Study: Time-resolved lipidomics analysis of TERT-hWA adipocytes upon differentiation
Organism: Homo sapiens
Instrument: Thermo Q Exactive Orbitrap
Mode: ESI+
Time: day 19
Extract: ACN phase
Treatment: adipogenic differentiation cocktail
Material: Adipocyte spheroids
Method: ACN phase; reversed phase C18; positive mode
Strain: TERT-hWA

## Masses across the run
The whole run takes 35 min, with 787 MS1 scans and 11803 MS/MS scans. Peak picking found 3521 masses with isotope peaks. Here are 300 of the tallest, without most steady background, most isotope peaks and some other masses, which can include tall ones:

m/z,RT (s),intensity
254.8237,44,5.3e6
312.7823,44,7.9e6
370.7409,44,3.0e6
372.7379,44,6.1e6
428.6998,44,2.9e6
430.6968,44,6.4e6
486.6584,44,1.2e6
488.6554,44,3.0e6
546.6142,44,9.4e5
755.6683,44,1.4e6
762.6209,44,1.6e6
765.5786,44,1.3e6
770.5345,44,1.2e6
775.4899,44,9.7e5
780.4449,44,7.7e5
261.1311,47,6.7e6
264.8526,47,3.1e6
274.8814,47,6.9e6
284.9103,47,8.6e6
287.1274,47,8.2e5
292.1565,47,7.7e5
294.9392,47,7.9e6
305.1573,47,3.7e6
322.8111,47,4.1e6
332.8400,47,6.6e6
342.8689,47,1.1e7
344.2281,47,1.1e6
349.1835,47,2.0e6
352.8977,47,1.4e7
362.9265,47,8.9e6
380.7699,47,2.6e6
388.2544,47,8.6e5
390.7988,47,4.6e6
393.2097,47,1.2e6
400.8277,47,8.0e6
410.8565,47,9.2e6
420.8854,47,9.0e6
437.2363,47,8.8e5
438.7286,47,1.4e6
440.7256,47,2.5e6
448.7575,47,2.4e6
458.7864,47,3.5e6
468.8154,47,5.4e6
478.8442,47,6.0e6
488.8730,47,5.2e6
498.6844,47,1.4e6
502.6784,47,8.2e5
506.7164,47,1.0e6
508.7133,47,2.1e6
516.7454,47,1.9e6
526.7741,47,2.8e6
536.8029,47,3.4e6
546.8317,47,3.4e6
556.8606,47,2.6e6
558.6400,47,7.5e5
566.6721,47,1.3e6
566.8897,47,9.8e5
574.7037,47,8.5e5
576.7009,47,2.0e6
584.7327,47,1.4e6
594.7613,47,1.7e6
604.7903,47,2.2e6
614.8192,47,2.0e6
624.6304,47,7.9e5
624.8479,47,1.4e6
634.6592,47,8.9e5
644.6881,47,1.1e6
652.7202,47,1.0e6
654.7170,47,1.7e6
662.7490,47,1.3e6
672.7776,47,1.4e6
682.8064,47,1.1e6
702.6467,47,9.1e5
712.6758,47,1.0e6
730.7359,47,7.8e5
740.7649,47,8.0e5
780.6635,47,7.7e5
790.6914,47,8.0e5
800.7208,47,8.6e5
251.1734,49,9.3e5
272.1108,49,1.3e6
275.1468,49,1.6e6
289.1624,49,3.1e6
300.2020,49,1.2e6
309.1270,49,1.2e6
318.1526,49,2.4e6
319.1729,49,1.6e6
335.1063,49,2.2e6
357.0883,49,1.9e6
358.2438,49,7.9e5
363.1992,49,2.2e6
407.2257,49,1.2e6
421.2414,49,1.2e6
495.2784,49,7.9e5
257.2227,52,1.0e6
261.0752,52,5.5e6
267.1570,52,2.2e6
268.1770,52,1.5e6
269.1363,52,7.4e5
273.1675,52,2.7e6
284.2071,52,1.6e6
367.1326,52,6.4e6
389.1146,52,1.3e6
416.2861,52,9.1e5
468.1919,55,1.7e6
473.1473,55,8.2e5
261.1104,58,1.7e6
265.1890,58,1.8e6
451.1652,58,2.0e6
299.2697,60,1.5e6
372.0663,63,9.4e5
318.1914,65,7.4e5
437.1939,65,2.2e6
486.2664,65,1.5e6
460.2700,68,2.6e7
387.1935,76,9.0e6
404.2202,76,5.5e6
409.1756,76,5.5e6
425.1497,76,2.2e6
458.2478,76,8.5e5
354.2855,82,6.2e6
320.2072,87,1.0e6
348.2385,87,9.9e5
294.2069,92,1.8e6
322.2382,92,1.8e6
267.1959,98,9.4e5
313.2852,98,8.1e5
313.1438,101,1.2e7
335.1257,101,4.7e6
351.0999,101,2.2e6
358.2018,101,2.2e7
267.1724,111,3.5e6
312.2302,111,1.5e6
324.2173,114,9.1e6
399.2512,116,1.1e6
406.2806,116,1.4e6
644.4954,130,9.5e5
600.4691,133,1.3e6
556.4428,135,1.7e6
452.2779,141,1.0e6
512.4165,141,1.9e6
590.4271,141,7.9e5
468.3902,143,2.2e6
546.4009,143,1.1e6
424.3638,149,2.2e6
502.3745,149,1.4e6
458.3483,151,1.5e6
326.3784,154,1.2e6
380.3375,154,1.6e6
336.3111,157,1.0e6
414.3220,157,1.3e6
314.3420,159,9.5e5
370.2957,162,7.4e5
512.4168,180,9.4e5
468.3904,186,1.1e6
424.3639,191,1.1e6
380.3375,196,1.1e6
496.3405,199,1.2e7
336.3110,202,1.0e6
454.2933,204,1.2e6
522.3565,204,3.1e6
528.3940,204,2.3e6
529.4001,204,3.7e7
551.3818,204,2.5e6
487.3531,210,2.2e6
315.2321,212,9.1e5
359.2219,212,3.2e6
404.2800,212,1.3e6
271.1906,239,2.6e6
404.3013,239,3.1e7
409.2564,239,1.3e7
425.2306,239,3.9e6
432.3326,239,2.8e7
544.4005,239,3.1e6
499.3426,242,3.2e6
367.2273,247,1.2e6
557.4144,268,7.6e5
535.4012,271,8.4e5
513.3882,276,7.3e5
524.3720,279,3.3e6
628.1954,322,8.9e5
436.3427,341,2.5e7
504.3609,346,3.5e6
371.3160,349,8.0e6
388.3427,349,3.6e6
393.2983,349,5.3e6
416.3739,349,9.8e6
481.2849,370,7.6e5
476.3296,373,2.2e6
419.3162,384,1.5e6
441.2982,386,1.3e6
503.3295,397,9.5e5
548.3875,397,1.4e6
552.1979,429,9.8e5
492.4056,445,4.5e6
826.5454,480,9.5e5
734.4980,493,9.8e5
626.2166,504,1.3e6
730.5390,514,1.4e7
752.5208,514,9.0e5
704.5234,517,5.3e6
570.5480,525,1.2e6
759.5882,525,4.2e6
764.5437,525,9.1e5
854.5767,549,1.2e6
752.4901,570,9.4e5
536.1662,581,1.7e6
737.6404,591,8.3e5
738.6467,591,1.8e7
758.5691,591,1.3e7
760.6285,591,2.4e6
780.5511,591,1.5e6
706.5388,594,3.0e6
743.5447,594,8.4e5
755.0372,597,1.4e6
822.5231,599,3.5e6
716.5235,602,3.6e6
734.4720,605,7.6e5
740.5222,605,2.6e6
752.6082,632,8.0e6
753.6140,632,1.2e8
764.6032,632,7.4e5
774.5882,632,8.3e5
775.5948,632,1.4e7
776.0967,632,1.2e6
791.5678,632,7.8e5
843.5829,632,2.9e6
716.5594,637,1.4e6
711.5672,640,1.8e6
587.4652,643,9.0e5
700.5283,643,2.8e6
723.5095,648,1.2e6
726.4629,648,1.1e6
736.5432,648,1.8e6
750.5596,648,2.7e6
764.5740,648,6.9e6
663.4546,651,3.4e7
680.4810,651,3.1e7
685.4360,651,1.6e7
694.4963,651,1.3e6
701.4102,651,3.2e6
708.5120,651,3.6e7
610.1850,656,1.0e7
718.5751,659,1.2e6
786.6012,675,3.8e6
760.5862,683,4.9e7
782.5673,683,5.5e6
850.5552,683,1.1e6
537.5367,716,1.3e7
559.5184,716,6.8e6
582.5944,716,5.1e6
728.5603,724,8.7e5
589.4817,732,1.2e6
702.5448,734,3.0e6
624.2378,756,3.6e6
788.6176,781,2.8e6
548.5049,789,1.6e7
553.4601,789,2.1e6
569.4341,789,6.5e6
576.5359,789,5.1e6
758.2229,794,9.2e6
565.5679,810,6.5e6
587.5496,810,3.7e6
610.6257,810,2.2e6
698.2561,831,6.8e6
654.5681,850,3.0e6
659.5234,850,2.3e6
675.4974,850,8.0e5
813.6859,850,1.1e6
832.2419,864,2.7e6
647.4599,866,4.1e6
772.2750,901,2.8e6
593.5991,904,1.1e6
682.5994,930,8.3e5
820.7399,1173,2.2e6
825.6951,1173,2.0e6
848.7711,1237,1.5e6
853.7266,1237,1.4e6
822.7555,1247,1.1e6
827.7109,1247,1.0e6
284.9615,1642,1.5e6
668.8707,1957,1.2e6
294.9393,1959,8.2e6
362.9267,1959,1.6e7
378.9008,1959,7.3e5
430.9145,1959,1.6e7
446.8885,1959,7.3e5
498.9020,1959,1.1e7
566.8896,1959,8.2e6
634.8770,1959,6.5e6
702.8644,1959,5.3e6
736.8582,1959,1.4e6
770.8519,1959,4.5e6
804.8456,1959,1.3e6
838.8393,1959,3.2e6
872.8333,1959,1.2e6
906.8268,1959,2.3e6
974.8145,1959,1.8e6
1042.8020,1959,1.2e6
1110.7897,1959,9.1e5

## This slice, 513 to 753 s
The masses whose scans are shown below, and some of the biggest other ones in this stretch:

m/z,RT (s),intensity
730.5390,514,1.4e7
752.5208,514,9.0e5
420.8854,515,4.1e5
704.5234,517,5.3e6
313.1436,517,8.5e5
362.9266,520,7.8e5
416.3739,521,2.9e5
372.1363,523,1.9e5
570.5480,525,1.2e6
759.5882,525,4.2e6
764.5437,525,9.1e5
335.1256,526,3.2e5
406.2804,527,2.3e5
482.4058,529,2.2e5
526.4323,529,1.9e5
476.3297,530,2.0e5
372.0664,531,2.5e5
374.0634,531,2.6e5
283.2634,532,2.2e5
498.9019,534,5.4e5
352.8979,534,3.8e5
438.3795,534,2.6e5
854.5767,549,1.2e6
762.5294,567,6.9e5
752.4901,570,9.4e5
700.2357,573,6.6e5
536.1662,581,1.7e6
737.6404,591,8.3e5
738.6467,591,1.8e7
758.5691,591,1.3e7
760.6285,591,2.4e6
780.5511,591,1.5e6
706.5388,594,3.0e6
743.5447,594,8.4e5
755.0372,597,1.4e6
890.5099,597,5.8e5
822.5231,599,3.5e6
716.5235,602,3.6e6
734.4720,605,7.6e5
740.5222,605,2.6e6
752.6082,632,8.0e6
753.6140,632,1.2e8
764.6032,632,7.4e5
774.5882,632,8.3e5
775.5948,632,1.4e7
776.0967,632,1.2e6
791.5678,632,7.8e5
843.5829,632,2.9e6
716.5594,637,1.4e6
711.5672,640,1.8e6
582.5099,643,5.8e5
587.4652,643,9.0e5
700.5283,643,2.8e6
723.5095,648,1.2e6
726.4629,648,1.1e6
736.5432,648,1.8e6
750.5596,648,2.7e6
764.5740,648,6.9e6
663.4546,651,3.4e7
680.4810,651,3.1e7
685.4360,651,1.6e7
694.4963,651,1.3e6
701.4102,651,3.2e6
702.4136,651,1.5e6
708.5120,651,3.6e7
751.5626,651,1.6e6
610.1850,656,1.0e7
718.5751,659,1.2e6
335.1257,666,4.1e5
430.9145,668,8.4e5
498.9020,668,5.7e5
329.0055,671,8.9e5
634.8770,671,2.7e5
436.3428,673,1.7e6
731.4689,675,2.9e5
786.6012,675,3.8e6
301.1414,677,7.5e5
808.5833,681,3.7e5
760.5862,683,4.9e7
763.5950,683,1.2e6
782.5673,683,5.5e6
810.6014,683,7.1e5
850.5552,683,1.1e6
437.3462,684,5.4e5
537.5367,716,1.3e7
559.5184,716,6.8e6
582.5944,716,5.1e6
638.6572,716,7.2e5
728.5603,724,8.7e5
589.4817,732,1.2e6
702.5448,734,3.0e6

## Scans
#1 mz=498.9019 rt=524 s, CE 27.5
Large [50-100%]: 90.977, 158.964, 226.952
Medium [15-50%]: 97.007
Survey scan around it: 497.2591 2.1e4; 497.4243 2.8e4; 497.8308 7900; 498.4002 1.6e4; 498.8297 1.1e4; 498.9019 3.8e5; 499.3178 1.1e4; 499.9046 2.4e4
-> Reads as salt cluster ion. Estimated probability 0.96.

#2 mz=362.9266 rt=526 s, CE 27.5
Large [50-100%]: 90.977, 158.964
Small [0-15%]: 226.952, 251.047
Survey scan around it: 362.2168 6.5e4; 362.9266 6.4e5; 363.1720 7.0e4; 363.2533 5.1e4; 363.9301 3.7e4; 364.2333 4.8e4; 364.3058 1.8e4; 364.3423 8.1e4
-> Reads as salt cluster ion. Estimated probability 0.94.

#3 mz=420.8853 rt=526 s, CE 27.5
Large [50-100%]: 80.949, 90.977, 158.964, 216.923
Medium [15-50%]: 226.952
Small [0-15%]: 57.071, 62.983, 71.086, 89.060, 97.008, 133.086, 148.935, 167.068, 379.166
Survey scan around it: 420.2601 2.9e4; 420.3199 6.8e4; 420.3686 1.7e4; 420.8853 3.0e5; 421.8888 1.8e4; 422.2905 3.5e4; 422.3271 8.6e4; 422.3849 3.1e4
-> Reads as inorganic or metal-containing ion. Estimated probability 0.80.

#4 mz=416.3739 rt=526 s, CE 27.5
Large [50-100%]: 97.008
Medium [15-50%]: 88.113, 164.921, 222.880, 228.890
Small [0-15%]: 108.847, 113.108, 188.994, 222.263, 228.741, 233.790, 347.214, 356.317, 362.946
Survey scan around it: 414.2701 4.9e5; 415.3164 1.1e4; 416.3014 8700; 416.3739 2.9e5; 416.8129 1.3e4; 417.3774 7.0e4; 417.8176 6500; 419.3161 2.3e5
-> Best ion formula, uncertain: C24H50NO4+. This scan alone may not settle the call. Much of the strong signal is not assigned to this ion.

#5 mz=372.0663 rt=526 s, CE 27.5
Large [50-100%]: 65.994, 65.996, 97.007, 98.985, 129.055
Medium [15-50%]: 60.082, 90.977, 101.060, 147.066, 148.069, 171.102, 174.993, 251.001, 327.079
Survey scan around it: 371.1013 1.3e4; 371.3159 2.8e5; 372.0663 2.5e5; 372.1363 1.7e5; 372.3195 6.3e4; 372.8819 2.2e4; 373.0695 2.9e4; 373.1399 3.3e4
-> Small ions: 171.102 C9H15O3+, 147.066 C6H11O4+, 129.055 C6H9O3+, 101.060 C5H9O2+. The spectrum may be mixed.

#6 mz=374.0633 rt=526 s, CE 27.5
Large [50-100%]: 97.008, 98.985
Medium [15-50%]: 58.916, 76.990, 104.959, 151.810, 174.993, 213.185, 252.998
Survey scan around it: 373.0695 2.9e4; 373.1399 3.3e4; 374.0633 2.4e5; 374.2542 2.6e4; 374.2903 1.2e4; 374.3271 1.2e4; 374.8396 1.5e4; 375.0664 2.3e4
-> Reads as inorganic or metal-containing ion. This scan alone may not settle the call. Estimated probability 0.78.

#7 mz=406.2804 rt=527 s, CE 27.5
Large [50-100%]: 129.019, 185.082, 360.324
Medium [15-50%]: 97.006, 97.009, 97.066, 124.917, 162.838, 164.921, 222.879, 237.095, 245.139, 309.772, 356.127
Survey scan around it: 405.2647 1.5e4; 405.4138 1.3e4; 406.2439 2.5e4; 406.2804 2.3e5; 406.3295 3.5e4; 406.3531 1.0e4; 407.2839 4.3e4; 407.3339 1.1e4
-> Best ion formula, uncertain: C20H40NO7+. Much of the strong signal is not assigned to this ion.

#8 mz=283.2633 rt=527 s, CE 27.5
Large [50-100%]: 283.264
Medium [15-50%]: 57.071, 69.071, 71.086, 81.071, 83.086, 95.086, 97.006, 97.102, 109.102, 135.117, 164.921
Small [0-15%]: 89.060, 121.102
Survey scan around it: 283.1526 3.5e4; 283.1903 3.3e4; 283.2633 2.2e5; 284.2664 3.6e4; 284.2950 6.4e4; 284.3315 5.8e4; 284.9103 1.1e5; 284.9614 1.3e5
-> C18H35O2+; most likely C18H34O2 as [M+H]+. No structure assigned. Estimated probability 0.79.
Annotated peaks:
57.071 = C4H9+
69.071 = C5H9+
71.086 = C5H11+
81.071 = C6H9+
83.086 = C6H11+
95.086 = C7H11+
97.102 = C7H13+
109.102 = C8H13+
121.102 = C9H13+
135.117 = C10H15+
283.264 = C18H35O2+ precursor

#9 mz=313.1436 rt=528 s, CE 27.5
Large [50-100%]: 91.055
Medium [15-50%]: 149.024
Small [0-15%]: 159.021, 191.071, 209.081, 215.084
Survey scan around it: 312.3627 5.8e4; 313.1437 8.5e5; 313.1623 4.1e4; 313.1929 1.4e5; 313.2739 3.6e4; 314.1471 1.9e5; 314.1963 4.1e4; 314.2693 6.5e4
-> [M+H]+ of C19H20O4; probably Benzyl butyl phthalate, CCCCOC(=O)c1ccccc1C(=O)OCc1ccccc1 or a near isomer. Estimated probability 0.83.
Annotated peaks:
91.055 = C7H7+
149.024 = C8H5O3+
191.071 = C11H11O3+
209.081 = C11H13O4+

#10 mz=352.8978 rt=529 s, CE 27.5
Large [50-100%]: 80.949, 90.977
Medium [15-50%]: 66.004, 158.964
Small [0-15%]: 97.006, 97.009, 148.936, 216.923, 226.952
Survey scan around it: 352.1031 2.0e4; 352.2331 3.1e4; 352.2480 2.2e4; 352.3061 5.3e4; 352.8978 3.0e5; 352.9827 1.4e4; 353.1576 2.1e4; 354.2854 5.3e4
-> Reads as inorganic or metal-containing ion. Estimated probability 0.80.

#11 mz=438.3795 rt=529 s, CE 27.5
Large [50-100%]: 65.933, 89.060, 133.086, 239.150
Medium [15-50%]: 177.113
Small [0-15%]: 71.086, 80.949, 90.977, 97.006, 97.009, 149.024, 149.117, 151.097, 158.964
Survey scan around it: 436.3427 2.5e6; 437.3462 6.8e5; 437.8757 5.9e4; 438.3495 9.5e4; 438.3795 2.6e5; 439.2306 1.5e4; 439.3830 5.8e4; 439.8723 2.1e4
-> C23H52NO6+; most likely C23H48O6 as [M+NH4]+. No structure assigned. Estimated probability 0.88. Likely class: Organooxygen compounds.
Annotated peaks:
71.086 = C5H11+
149.117 = C7H17O3+
151.097 = C6H15O4+
239.150 = C10H23O6+

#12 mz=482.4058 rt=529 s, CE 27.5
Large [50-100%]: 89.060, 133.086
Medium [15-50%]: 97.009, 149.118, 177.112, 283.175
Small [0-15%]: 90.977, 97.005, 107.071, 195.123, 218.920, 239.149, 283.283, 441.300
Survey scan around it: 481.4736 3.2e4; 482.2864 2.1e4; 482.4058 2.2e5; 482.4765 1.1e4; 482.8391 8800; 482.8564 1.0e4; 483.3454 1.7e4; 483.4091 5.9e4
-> C25H56NO7+; most likely C25H52O7 as [M+NH4]+. No structure assigned. Estimated probability 0.89. Likely class: Organooxygen compounds.
Candidates for C25H52O7 [M+NH4]+, with the chance of each:
0.27 CCCCCCCCCCCCCOCCOCCOCCOCCOCCOCCO
0.08 CCCCCCCCCCCC(C)OCCOCCOCCOCCOCCOCCO (in silico)
0.65 other
Annotated peaks:
107.071 = C4H11O3+
149.118 = C7H17O3+
195.123 = C8H19O5+
239.149 = C10H23O6+
283.175 = C12H27O7+

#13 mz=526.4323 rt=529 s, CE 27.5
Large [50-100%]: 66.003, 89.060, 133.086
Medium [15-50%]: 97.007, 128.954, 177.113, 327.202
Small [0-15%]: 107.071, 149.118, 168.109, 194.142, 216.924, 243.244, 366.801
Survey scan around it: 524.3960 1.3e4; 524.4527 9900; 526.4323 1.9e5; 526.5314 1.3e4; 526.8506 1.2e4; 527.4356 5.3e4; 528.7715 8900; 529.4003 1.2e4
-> C27H60NO8+; most likely C27H56O8 as [M+NH4]+. No structure assigned. Estimated probability 0.92. Likely class: Organooxygen compounds. This scan alone may not settle the call.
Candidates for C27H56O8 [M+NH4]+, with the chance of each:
0.17 CCCCCCCCCCCCCOCCOCCOCCOCCOCCOCCOCCO
0.09 CCCCCCCCCCCC(C)OCCOCCOCCOCCOCCOCCOCCO (in silico)
0.74 other
Annotated peaks:
107.071 = C4H11O3+
149.118 = C7H17O3+
327.202 = C14H31O8+

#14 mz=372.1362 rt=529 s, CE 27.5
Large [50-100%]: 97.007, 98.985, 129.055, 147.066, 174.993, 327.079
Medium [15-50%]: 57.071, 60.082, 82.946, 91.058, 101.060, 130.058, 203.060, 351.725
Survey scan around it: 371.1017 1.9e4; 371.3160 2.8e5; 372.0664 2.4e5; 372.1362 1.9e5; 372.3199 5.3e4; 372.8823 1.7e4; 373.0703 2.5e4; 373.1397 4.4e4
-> Losses from the precursor: C2H7N to 327.079. Small ions: 147.066 C6H11O4+, 129.055 C6H9O3+, 101.060 C5H9O2+. The spectrum may be mixed.

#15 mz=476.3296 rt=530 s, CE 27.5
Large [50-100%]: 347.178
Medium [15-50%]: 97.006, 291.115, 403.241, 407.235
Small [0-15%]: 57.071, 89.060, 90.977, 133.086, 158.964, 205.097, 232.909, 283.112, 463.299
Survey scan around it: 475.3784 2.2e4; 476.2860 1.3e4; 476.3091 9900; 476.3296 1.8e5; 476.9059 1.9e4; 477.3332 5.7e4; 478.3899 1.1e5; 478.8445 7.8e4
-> Tentatively bis(2,4-ditert-butylphenyl) hydrogen phosphite, CC(C)(C)c1ccc(OP(O)Oc2ccc(C(C)(C)C)cc2C(C)(C)C)c(C(C)(C)C)c1 (C28H43O3P, [M+NH4]+). Estimated probability 0.55. Likely class: Benzene and substituted derivatives.
Candidates for C28H43O3P [M+NH4]+, with the chance of each:
0.55 bis(2,4-ditert-butylphenyl) hydrogen phosphite, CC(C)(C)c1ccc(OP(O)Oc2ccc(C(C)(C)C)cc2C(C)(C)C)c(C(C)(C)C)c1
0.45 other
Annotated peaks:
57.071 = C4H9+
97.006 = CH6O3P+
291.115 = C16H20O3P+
347.178 = C20H28O3P+
403.241 = C24H36O3P+

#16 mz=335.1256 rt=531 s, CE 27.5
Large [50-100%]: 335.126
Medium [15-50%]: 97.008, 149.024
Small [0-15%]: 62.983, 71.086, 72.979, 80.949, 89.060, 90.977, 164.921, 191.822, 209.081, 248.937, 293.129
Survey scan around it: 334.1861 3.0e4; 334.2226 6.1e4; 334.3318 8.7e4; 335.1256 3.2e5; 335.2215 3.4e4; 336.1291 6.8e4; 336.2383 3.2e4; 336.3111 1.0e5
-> Composition C19H20NaO4+; not identified further. This ion alone may not settle the call.

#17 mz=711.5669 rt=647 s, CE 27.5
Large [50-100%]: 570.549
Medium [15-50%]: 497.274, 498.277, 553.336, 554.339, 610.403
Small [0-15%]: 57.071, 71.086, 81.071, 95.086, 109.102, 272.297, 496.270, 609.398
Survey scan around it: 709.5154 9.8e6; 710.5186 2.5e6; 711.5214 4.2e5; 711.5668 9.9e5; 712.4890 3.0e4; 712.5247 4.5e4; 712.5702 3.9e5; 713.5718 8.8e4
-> Losses from the precursor: C2H8NO4P to 570.549. Small ions: 109.102 C8H13+, 95.086 C7H11+.

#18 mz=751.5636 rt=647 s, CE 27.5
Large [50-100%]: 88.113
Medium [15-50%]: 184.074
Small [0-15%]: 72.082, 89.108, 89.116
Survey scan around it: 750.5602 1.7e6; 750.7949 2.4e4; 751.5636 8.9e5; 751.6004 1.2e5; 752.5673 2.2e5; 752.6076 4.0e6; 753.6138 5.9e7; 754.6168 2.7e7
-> Candidate ion formulas, none certain: C46H75N2O6+ 0.10. Small ions: 89.108 C4H13N2+, 88.113 C5H14N+.

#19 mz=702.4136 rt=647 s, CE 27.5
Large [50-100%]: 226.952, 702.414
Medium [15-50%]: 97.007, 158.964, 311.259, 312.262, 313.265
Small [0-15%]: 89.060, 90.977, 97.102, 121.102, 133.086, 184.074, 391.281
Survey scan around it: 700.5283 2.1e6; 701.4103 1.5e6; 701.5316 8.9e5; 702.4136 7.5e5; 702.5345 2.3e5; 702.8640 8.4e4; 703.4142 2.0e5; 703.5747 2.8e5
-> Small ions: 133.086 C6H13O3+, 121.102 C9H13+, 97.102 C7H13+, 89.060 C4H9O2+.

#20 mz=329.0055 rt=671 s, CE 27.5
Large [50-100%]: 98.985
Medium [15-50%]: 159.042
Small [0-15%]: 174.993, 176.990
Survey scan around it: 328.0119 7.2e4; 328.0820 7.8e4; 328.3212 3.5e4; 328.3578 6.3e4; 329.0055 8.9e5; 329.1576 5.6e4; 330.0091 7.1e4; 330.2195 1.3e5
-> Best ion formula, uncertain: C9H19Cl3O4P+. What was isolated is the M+2 isotope of that ion.

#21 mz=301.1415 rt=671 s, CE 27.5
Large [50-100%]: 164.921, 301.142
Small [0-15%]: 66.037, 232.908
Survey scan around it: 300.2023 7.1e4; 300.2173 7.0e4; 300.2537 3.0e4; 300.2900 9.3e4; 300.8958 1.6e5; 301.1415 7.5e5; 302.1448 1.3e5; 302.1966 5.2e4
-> Composition C16H22NaO4+; not identified further. This ion alone may not settle the call. Much of the strong signal is not assigned to this ion.

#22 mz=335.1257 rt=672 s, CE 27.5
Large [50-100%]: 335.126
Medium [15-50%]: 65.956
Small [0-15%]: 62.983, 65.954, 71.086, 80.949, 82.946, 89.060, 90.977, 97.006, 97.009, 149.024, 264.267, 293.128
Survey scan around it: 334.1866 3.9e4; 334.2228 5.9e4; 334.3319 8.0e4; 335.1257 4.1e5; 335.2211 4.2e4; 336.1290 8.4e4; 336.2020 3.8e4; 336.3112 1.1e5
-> Composition C19H20NaO4+; not identified further. This ion alone may not settle the call.

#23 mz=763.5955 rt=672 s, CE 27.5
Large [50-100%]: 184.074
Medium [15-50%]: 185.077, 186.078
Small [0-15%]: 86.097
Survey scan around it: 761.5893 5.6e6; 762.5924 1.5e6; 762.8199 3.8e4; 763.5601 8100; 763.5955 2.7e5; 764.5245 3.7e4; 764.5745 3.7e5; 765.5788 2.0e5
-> Best ion formula, uncertain: C41H84N2O8P+. Estimated probability 0.68.
Annotated peaks:
86.097 = C5H12N+
184.074 = C5H15NO4P+

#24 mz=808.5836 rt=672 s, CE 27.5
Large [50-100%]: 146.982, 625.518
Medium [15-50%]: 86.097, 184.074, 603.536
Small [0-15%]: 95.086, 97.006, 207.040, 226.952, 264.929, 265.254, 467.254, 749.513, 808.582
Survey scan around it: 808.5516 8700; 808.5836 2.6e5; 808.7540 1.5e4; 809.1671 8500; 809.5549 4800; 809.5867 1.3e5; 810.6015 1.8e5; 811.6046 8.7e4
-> C44H84NNaO8P+; most likely C44H84NO8P as [M+Na]+. No structure assigned. Estimated probability 0.71. Likely class: Glycerophospholipids.
Annotated peaks:
86.097 = C5H12N+
95.086 = C7H11+
146.982 = C2H5NaO4P+
207.040 = C5H13NaO5P+
265.254 = C18H33O+
467.254 = C23H41NaO6P+
749.513 = C41H75NaO8P+
808.582 = C44H84NNaO8P+ precursor

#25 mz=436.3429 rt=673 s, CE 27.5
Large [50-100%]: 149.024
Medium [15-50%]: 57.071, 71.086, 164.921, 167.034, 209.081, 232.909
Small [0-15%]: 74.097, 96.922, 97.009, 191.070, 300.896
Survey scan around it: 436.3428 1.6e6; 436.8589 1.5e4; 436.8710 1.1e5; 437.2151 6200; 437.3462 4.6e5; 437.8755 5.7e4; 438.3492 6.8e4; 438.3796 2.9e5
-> [M+NH4]+ of C26H42O4; a weak lead is Diisononyl phthalate, CC(C)CCCCCCOC(=O)c1ccccc1C(=O)OCCCCCCC(C)C or something close to it. Estimated probability 0.68. Likely class: Benzene and substituted derivatives.
Candidates for C26H42O4 [M+NH4]+, with the chance of each:
0.27 Diisononyl phthalate, CC(C)CCCCCCOC(=O)c1ccccc1C(=O)OCCCCCCC(C)C
0.03 3-O-pentadecyl 1-O-propyl benzene-1,3-dicarboxylate, CCCCCCCCCCCCCCCOC(=O)c1cccc(C(=O)OCCC)c1
0.03 Dinonyl phthalate, CCCCCCCCCOC(=O)c1ccccc1C(=O)OCCCCCCCCC
0.03 Octyl decyl phthalate, CCCCCCCCCCOC(=O)c1ccccc1C(=O)OCCCCCCCC
0.64 other
Annotated peaks:
57.071 = C4H9+
71.086 = C5H11+
149.024 = C8H5O3+
167.034 = C8H7O4+
191.070 = C11H11O3+
209.081 = C11H13O4+

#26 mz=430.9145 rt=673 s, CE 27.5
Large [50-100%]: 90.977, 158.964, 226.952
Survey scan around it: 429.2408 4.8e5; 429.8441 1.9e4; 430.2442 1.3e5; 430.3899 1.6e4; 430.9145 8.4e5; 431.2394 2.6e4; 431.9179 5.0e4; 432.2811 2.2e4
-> Reads as salt cluster ion. Estimated probability 0.84.

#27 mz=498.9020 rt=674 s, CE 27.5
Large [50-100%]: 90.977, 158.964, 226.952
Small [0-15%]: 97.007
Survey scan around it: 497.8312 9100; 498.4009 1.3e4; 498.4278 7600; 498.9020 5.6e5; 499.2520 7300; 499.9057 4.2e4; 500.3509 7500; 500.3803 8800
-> Reads as salt cluster ion. Estimated probability 0.96.

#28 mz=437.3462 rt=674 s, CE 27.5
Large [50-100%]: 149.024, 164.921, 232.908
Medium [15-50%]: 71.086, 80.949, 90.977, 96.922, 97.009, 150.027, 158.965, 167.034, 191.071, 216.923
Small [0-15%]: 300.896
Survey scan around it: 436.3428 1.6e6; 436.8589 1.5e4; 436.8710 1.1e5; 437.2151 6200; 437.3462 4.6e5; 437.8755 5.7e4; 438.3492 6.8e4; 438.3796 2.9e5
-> Composition C26H46NO4+; not identified further. What was isolated is the M+1 isotope of that ion.

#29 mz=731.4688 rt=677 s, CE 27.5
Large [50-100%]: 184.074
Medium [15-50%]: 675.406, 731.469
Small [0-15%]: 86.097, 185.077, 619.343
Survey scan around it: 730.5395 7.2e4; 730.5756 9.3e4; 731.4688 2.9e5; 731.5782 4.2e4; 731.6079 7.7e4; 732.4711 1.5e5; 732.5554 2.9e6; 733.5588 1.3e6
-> Losses from the precursor: C4H8 to 675.406. Small ions: 86.097 C5H12N+.

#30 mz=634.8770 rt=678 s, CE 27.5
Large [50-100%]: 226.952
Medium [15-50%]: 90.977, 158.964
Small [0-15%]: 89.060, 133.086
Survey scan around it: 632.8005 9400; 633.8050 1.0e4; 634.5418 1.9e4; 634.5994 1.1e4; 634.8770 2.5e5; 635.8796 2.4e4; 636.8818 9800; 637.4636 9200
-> Reads as salt cluster ion. Estimated probability 0.80.

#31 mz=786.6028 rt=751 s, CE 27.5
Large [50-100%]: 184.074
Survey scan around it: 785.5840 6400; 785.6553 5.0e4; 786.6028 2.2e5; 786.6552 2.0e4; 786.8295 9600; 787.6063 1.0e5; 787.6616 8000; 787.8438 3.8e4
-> This mass peaks at the same time as that of scan 24, and together they fit one molecule, C44H84NO8P, as [M+Na]+ there and [M+H]+ here. Fragments are those of a phosphatidylcholine. Mass fits PC 36:2, C44H84NO8P, as [M+H]+. Sum composition; the individual chains are not resolved.
Annotated peaks:
184.074 = C5H15NO4P+

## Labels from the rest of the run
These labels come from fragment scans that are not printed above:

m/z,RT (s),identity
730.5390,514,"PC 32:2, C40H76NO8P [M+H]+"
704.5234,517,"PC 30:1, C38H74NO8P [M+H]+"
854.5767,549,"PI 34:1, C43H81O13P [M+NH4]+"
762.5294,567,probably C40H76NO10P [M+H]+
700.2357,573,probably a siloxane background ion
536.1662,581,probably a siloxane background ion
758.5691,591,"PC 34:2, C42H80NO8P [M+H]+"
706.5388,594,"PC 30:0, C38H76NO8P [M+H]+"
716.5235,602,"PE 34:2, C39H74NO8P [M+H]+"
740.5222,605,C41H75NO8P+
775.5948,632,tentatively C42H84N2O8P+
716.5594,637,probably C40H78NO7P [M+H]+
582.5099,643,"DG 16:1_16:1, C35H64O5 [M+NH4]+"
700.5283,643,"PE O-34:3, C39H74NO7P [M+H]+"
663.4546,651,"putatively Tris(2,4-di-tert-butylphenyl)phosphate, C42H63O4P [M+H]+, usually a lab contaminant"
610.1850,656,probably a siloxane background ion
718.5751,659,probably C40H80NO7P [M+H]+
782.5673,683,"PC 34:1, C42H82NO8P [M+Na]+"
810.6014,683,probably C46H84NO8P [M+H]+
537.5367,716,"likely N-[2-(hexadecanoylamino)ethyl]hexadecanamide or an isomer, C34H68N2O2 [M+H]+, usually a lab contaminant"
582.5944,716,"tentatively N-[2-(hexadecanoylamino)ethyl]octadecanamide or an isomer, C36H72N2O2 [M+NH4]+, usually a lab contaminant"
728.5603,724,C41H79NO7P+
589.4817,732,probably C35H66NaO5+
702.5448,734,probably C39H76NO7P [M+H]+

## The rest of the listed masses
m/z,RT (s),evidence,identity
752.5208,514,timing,probably [M+Na]+ of the molecule that gives 730.5390 (PC 32:2)
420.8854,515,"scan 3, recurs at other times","probably an inorganic or metal-containing ion (perhaps background, or a peak's tail)"
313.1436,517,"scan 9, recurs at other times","likely Benzyl butyl phthalate or an isomer, C19H20O4 [M+H]+, usually a lab contaminant (perhaps background, or a peak's tail)"
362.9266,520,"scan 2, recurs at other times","probably a salt cluster ion (perhaps background, or a peak's tail)"
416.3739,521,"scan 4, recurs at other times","tentatively C24H50NO4+ (the spectrum may be mixed) (perhaps background, or a peak's tail)"
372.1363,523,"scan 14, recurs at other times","unknown (perhaps background, or a peak's tail)"
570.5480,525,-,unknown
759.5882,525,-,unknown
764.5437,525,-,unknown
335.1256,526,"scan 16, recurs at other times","probably C19H20NaO4+ (perhaps background, or a peak's tail)"
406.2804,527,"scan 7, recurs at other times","tentatively C20H40NO7+ (the spectrum may be mixed) (perhaps background, or a peak's tail)"
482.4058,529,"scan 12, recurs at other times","probably C25H52O7 [M+NH4]+ (perhaps background, or a peak's tail)"
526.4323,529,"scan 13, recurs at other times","probably C27H56O8 [M+NH4]+ (perhaps background, or a peak's tail)"
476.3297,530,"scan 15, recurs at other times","tentatively bis(2,4-ditert-butylphenyl) hydrogen phosphite, C28H43O3P [M+NH4]+, usually a lab contaminant (perhaps background, or a peak's tail)"
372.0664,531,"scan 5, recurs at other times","unknown (perhaps background, or a peak's tail)"
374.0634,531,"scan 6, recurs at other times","probably an inorganic or metal-containing ion (perhaps background, or a peak's tail)"
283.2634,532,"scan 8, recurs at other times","probably C18H34O2 [M+H]+ (perhaps background, or a peak's tail)"
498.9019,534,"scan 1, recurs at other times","probably a salt cluster ion (perhaps background, or a peak's tail)"
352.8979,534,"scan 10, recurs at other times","probably an inorganic or metal-containing ion (perhaps background, or a peak's tail)"
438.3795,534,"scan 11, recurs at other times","probably C23H48O6 [M+NH4]+ (perhaps background, or a peak's tail)"
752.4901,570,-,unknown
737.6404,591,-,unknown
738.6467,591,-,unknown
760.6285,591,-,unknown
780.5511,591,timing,probably [M+Na]+ of the molecule that gives 758.5691 (PC 34:2)
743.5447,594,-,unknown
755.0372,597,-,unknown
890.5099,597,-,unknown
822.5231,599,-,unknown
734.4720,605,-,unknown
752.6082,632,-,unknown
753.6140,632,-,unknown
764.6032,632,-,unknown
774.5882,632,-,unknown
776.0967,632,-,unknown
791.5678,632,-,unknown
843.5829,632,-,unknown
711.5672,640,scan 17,unknown
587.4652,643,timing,probably [M+Na]+ of the molecule that gives 582.5099 (DG 16:1_16:1)
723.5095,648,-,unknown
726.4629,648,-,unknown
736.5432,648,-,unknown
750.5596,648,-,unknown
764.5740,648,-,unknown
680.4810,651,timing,"probably [M+NH4]+ of the molecule that gives 663.4546 (putatively Tris(2,4-di-tert-butylphenyl)phosphate), usually a lab contaminant"
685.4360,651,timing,"probably [M+Na]+ of the molecule that gives 663.4546 (putatively Tris(2,4-di-tert-butylphenyl)phosphate), usually a lab contaminant"
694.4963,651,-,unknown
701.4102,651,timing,"probably [M+K]+ of the molecule that gives 663.4546 (putatively Tris(2,4-di-tert-butylphenyl)phosphate), usually a lab contaminant"
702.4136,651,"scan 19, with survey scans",probably an isotope peak of 701.4102
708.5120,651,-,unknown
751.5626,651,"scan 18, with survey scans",probably an isotope peak of 750.5596
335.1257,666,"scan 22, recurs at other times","probably C19H20NaO4+ (perhaps background, or a peak's tail)"
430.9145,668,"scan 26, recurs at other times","probably a salt cluster ion (perhaps background, or a peak's tail)"
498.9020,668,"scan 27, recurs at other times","probably a salt cluster ion (perhaps background, or a peak's tail)"
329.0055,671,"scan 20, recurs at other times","perhaps an isotope peak of C9H19Cl3O4P+ (perhaps background, or a peak's tail)"
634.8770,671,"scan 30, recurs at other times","probably a salt cluster ion (perhaps background, or a peak's tail)"
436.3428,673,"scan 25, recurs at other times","tentatively Diisononyl phthalate or an isomer, C26H42O4 [M+NH4]+, usually a lab contaminant (perhaps background, or a peak's tail)"
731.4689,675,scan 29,unknown
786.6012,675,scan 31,"PC 36:2, C44H84NO8P [M+H]+"
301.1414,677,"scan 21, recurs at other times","probably C16H22NaO4+ (the spectrum may be mixed) (perhaps background, or a peak's tail)"
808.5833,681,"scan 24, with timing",probably [M+Na]+ of the molecule that gives 786.6012 (PC 36:2)
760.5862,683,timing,probably [M+H]+ of the molecule that gives 782.5673 (PC 34:1)
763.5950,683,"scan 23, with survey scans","probably an isotope peak of 760.5862, and not the ion that its scan alone suggests"
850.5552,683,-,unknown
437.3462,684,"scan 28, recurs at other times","perhaps an isotope peak of C26H46NO4+ (perhaps background, or a peak's tail)"
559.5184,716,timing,"probably [M+Na]+ of the molecule that gives 537.5367 (likely N-[2-(hexadecanoylamino)ethyl]hexadecanamide or an isomer), usually a lab contaminant"
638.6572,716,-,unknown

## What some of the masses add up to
- At 514 s, 2 masses probably come from one molecule, PC 32:2 (C40H76NO8P): 730.5390 [M+H]+ and 752.5208 [M+Na]+.
- At 591 s, 2 masses probably come from one molecule, PC 34:2 (C42H80NO8P): 758.5691 [M+H]+ and 780.5511 [M+Na]+.
- At 643 s, 2 masses probably come from one molecule, DG 16:1_16:1 (C35H64O5): 582.5099 [M+NH4]+ and 587.4652 [M+Na]+.
- At 651 s, 4 masses probably come from one molecule, putatively Tris(2,4-di-tert-butylphenyl)phosphate (C42H63O4P), usually a lab contaminant: 663.4546 [M+H]+, 685.4360 [M+Na]+, 680.4810 [M+NH4]+ and 701.4102 [M+K]+.
- At 675 s, 2 masses probably come from one molecule, PC 36:2 (C44H84NO8P): 786.6012 [M+H]+ and 808.5833 [M+Na]+.
- At 683 s, 2 masses probably come from one molecule, PC 34:1 (C42H82NO8P): 782.5673 [M+Na]+ and 760.5862 [M+H]+.
- At 716 s, 2 masses probably come from one molecule, likely N-[2-(hexadecanoylamino)ethyl]hexadecanamide or an isomer (C34H68N2O2), usually a lab contaminant: 537.5367 [M+H]+ and 559.5184 [M+Na]+.